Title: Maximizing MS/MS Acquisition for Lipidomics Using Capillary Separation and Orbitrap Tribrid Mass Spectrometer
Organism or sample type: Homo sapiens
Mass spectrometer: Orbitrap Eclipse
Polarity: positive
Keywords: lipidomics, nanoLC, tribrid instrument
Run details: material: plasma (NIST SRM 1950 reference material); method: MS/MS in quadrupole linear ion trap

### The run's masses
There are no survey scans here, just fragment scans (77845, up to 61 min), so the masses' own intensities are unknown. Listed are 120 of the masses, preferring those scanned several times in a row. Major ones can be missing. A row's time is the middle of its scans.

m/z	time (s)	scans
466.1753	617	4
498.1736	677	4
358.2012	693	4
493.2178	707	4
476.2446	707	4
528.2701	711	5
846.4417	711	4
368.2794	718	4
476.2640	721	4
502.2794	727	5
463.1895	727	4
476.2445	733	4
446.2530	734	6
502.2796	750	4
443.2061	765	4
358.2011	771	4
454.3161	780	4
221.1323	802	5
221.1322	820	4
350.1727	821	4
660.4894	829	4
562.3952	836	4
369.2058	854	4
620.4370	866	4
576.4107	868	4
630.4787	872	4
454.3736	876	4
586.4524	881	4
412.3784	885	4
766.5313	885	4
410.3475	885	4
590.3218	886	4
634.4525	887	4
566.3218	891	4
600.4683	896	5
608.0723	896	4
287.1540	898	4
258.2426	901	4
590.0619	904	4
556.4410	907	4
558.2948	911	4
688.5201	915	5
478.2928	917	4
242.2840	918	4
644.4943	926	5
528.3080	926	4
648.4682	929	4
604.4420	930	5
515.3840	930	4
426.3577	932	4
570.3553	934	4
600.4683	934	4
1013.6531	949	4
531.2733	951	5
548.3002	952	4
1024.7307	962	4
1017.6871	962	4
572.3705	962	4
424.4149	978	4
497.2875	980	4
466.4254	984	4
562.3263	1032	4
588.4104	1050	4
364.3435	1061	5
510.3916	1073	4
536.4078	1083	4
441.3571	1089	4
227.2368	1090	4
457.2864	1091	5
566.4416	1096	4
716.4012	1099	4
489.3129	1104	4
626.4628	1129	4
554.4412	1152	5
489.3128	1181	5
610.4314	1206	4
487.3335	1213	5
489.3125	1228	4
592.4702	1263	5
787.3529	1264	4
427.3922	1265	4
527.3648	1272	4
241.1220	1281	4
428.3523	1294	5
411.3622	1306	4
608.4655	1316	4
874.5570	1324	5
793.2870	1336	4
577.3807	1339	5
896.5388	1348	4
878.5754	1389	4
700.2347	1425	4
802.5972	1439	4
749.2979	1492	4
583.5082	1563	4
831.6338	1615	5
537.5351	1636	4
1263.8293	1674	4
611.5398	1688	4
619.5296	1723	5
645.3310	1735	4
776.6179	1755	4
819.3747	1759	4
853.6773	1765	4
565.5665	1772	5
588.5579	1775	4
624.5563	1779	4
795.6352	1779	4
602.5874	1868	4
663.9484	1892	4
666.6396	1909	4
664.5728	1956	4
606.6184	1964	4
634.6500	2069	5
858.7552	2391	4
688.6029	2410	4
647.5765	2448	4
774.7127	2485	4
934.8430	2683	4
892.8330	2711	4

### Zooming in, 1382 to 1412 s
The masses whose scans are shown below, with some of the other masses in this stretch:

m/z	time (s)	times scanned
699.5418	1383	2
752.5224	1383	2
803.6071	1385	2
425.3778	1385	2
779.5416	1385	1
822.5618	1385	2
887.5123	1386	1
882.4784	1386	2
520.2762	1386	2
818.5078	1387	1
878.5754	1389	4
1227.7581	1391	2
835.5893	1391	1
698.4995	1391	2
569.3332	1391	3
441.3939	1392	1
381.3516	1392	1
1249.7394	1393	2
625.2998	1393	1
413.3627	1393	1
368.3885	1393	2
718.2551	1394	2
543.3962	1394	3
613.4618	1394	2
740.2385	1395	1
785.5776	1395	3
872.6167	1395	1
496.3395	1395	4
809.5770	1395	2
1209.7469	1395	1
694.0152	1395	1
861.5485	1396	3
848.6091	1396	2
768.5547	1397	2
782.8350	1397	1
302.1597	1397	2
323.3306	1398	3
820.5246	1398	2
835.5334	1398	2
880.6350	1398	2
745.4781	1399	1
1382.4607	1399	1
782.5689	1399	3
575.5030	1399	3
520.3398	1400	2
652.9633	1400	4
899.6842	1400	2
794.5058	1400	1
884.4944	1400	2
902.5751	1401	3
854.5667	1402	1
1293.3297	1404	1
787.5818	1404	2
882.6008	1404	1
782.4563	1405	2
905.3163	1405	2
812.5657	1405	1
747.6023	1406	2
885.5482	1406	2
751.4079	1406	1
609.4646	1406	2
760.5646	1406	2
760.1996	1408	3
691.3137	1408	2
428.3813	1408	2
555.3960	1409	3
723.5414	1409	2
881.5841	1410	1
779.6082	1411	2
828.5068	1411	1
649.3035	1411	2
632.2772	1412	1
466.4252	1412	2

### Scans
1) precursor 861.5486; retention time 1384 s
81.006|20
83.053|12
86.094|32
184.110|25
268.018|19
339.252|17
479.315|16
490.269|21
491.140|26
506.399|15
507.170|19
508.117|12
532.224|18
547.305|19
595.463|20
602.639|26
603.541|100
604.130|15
Composition C45H82O13P+; not identified further. This scan alone may not settle the call.

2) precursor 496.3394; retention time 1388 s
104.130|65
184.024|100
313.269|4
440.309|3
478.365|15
Ion formula probably C24H51NO7P+.

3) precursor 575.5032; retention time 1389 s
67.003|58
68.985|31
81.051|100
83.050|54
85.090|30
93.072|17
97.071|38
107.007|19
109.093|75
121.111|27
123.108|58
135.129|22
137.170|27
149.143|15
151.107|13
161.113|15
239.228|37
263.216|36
Composition C37H67O4+; not identified further. This scan alone may not settle the call.

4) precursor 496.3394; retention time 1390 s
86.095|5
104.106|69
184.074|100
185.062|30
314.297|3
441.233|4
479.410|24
lysophosphatidylcholine; LPC 16:0; C24H50NO7P; [M+H]+. Branching and the place of the chain on the backbone are not determined.
Peak formulas, by exact mass: m/z 104.106 C5H14NO+

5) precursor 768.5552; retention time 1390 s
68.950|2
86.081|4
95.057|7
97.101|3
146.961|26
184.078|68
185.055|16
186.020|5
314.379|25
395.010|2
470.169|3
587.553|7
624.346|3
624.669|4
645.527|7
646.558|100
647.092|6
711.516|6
Ion formula probably C43H79NO8P+. Some main peaks are unassigned, so the spectrum may be mixed.

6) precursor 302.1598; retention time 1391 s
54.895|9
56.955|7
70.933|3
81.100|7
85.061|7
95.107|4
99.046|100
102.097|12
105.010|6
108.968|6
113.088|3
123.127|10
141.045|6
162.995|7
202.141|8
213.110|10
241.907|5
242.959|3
Composition C14H24NO6+; not identified further. This scan alone may not settle the call. Some main peaks are unassigned, so the spectrum may be mixed.

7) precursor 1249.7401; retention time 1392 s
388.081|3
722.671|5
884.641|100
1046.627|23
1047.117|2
[M+Na]+ of C60H110N2O23; a weak lead is CCCCCCCCCCCCCC=CC(O)C(COC1OC(CO)C(OC2OC(CO)C(OC3OC(CO)C(O)C(O)C3NC(C)=O)C(OC3OC(CO)C(O)C(O)C3O)C2O)C(O)C1O)NC(=O)CCCCCCCCCCCCCCC or something close to it. Estimated probability 0.52. Likely class: Sphingolipids. This scan alone may not settle the call.

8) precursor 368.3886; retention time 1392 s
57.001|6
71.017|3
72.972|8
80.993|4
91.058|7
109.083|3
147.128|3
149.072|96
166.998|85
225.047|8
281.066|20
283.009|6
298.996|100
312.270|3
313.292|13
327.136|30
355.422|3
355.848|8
Reads as siloxane background ion. This scan alone may not settle the call. Estimated probability 0.93.

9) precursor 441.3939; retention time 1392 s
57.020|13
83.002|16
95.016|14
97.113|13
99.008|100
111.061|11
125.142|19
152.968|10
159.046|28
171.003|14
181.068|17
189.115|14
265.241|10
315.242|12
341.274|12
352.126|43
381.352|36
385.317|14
Ion formula probably C27H53O4+.

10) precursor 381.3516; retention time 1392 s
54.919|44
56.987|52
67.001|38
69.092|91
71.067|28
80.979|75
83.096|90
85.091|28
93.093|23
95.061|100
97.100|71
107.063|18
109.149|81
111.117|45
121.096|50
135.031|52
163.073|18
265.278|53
No confident match or formula.

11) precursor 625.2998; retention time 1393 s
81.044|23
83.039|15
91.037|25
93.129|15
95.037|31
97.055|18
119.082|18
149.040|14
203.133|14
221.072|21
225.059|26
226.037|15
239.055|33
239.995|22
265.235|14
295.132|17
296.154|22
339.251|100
No annotation.

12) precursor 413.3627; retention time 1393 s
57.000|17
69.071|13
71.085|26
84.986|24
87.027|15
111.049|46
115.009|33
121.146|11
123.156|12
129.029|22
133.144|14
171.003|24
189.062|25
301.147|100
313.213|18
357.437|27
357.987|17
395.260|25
No confident match or formula.

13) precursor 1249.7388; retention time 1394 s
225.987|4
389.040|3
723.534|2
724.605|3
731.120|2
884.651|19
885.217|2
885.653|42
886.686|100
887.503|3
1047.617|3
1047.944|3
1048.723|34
[M+Na]+ of C60H110N2O23; a weak lead is CCCCCCCCCCCCCC=CC(O)C(COC1OC(CO)C(OC2OC(CO)C(OC3OC(CO)C(O)C(O)C3NC(C)=O)C(OC3OC(CO)C(O)C(O)C3O)C2O)C(O)C1O)NC(=O)CCCCCCCCCCCCCCC or something close to it. Estimated probability 0.52. Likely class: Sphingolipids. This scan alone may not settle the call.
Peak formulas, by exact mass: m/z 885.653 C50H90N2NaO9+

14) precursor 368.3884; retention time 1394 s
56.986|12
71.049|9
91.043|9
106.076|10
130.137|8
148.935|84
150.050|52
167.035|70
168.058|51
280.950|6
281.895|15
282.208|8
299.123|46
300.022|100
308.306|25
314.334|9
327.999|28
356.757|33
Reads as siloxane background ion. This scan alone may not settle the call. Estimated probability 0.93.

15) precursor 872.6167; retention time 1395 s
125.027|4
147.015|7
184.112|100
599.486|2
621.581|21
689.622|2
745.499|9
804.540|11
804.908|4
Ion formula probably C51H87NO8P+.
Peak formulas, by exact mass: m/z 804.540 C50H77O6P+• | m/z 621.581 C40H77O4+ | m/z 184.112 C13H14N+

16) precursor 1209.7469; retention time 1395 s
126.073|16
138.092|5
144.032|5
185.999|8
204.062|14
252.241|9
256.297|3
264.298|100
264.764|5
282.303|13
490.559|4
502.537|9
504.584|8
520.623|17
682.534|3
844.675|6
Ion formula probably C60H109N2O22+. Another ion of the same compound would help confirm this. Some main peaks are unassigned, so the spectrum may be mixed.

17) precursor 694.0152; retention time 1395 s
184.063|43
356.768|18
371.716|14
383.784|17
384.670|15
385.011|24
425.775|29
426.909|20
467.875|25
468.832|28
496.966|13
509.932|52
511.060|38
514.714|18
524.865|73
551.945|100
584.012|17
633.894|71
Reads as inorganic or metal-containing ion. Estimated probability 0.65.

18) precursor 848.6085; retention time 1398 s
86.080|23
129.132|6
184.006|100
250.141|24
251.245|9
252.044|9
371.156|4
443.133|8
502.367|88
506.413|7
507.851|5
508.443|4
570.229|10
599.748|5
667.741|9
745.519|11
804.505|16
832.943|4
Composition C45H86NO13+; not identified further. This scan alone may not settle the call.

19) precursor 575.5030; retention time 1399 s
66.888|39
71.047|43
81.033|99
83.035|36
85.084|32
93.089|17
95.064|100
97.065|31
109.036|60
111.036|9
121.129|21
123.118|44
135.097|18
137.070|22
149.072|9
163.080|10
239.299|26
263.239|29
Composition C37H67O4+; not identified further. This scan alone may not settle the call.

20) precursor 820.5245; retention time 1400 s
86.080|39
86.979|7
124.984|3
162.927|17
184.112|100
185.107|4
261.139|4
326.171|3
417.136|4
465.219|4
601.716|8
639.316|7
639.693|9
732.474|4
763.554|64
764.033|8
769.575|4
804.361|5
Ion formula probably C44H80KNO8P+. Another ion of the same compound would help confirm this.

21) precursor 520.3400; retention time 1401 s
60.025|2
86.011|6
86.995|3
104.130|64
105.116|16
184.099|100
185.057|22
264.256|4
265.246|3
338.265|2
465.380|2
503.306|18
Composition C26H51NO7P+; not identified further. This scan alone may not settle the call. Some main peaks are unassigned, so the spectrum may be mixed.

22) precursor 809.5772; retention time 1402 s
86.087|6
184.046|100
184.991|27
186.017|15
Ion formula probably C45H82N2O8P+. Another ion of the same compound would help confirm this.

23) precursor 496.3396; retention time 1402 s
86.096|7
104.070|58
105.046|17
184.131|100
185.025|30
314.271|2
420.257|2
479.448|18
Composition C24H51NO7P+; not identified further. This scan alone may not settle the call. Some main peaks are unassigned, so the spectrum may be mixed.

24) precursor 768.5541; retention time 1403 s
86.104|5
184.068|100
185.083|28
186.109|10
Composition C43H79NO8P+; not identified further. Some main peaks are unassigned, so the spectrum may be mixed.

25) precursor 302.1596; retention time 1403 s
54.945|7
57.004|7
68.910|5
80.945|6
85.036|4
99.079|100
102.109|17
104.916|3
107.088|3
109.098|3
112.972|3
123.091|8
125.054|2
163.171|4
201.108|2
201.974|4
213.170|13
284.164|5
Ion formula probably C14H24NO6+. This scan alone may not settle the call.

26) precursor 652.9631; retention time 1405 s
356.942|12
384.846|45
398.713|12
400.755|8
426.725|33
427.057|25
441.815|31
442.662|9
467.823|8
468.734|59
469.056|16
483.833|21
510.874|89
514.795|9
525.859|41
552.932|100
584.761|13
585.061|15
Reads as inorganic or metal-containing ion. Estimated probability 0.65.

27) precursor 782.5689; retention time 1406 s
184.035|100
Ion formula probably C44H81NO8P+.

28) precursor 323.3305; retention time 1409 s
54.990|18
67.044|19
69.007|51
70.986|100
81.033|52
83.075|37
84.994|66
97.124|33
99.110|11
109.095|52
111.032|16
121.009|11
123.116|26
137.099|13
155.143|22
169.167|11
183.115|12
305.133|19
No confident match or formula.

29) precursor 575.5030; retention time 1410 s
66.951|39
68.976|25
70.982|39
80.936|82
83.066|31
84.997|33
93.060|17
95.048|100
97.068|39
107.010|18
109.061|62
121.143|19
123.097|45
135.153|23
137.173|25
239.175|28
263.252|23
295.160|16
Composition C37H67O4+; not identified further. This scan alone may not settle the call.

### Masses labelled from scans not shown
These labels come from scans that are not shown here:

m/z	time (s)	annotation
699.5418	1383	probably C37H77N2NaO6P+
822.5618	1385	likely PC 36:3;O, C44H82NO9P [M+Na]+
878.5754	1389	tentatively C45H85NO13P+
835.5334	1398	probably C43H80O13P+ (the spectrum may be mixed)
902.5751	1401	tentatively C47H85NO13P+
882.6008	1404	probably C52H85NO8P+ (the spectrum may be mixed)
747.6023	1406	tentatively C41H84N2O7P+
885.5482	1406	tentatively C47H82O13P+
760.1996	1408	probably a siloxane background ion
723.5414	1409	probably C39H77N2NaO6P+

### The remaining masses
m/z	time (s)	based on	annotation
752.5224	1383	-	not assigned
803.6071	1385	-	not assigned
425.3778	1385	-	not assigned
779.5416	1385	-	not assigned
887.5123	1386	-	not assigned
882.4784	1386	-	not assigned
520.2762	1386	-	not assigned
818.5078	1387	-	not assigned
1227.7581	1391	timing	probably [M+H]+ of the molecule that gives 1249.7394 (C60H110N2O23)
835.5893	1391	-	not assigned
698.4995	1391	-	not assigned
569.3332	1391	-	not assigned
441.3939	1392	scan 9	tentatively C27H53O4+
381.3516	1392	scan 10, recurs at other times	not assigned (perhaps background, or a peak's tail)
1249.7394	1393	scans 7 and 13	tentatively CCCCCCCCCCCCCC=CC(O)C(COC1OC(CO)C(OC2OC(CO)C(OC3OC(CO)C(O)C(O)C3NC(C)=O)C(OC3OC(CO)C(O)C(O)C3O)C2O)C(O)C1O)NC(=O)CCCCCCCCCCCCCCC or an isomer, C60H110N2O23 [M+Na]+
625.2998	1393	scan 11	not assigned
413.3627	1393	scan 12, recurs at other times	not assigned (perhaps background, or a peak's tail)
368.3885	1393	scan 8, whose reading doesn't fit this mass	not assigned
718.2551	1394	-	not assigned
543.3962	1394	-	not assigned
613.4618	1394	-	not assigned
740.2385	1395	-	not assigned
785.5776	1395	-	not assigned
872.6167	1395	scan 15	tentatively C51H87NO8P+
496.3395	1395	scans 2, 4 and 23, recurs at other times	LPC 16:0, C24H50NO7P [M+H]+ (perhaps background, or a peak's tail)
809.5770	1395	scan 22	tentatively C45H82N2O8P+
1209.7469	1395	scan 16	tentatively C60H109N2O22+ (the spectrum may be mixed)
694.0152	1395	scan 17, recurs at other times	probably an inorganic or metal-containing ion (perhaps background, or a peak's tail)
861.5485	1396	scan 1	probably C45H82O13P+
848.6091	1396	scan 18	probably C45H86NO13+
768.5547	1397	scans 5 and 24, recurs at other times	tentatively C43H79NO8P+ (the spectrum may be mixed) (perhaps background, or a peak's tail)
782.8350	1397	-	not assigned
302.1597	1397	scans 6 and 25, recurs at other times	probably C14H24NO6+ (the spectrum may be mixed) (perhaps background, or a peak's tail)
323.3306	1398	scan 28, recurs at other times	not assigned (perhaps background, or a peak's tail)
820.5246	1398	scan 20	tentatively C44H80KNO8P+
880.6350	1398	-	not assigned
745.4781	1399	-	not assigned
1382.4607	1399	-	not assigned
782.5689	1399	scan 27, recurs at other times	tentatively C44H81NO8P+ (perhaps background, or a peak's tail)
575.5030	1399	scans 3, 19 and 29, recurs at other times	probably C37H67O4+ (perhaps background, or a peak's tail)
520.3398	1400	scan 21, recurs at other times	probably C26H51NO7P+ (the spectrum may be mixed) (perhaps background, or a peak's tail)
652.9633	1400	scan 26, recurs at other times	probably an inorganic or metal-containing ion (perhaps background, or a peak's tail)
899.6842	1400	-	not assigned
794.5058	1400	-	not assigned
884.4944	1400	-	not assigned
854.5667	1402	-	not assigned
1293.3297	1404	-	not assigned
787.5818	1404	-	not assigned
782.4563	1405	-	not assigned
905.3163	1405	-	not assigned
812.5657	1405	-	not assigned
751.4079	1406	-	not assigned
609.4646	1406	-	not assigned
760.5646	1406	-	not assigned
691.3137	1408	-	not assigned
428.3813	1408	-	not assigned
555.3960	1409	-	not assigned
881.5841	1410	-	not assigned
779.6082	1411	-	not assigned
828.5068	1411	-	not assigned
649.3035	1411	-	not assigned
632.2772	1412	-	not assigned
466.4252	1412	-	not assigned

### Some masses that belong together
- At 1393 s, 2 masses probably come from one molecule, tentatively CCCCCCCCCCCCCC=CC(O)C(COC1OC(CO)C(OC2OC(CO)C(OC3OC(CO)C(O)C(O)C3NC(C)=O)C(OC3OC(CO)C(O)C(O)C3O)C2O)C(O)C1O)NC(=O)CCCCCCCCCCCCCCC or an isomer (C60H110N2O23): 1249.7394 [M+Na]+ and 1227.7581 [M+H]+.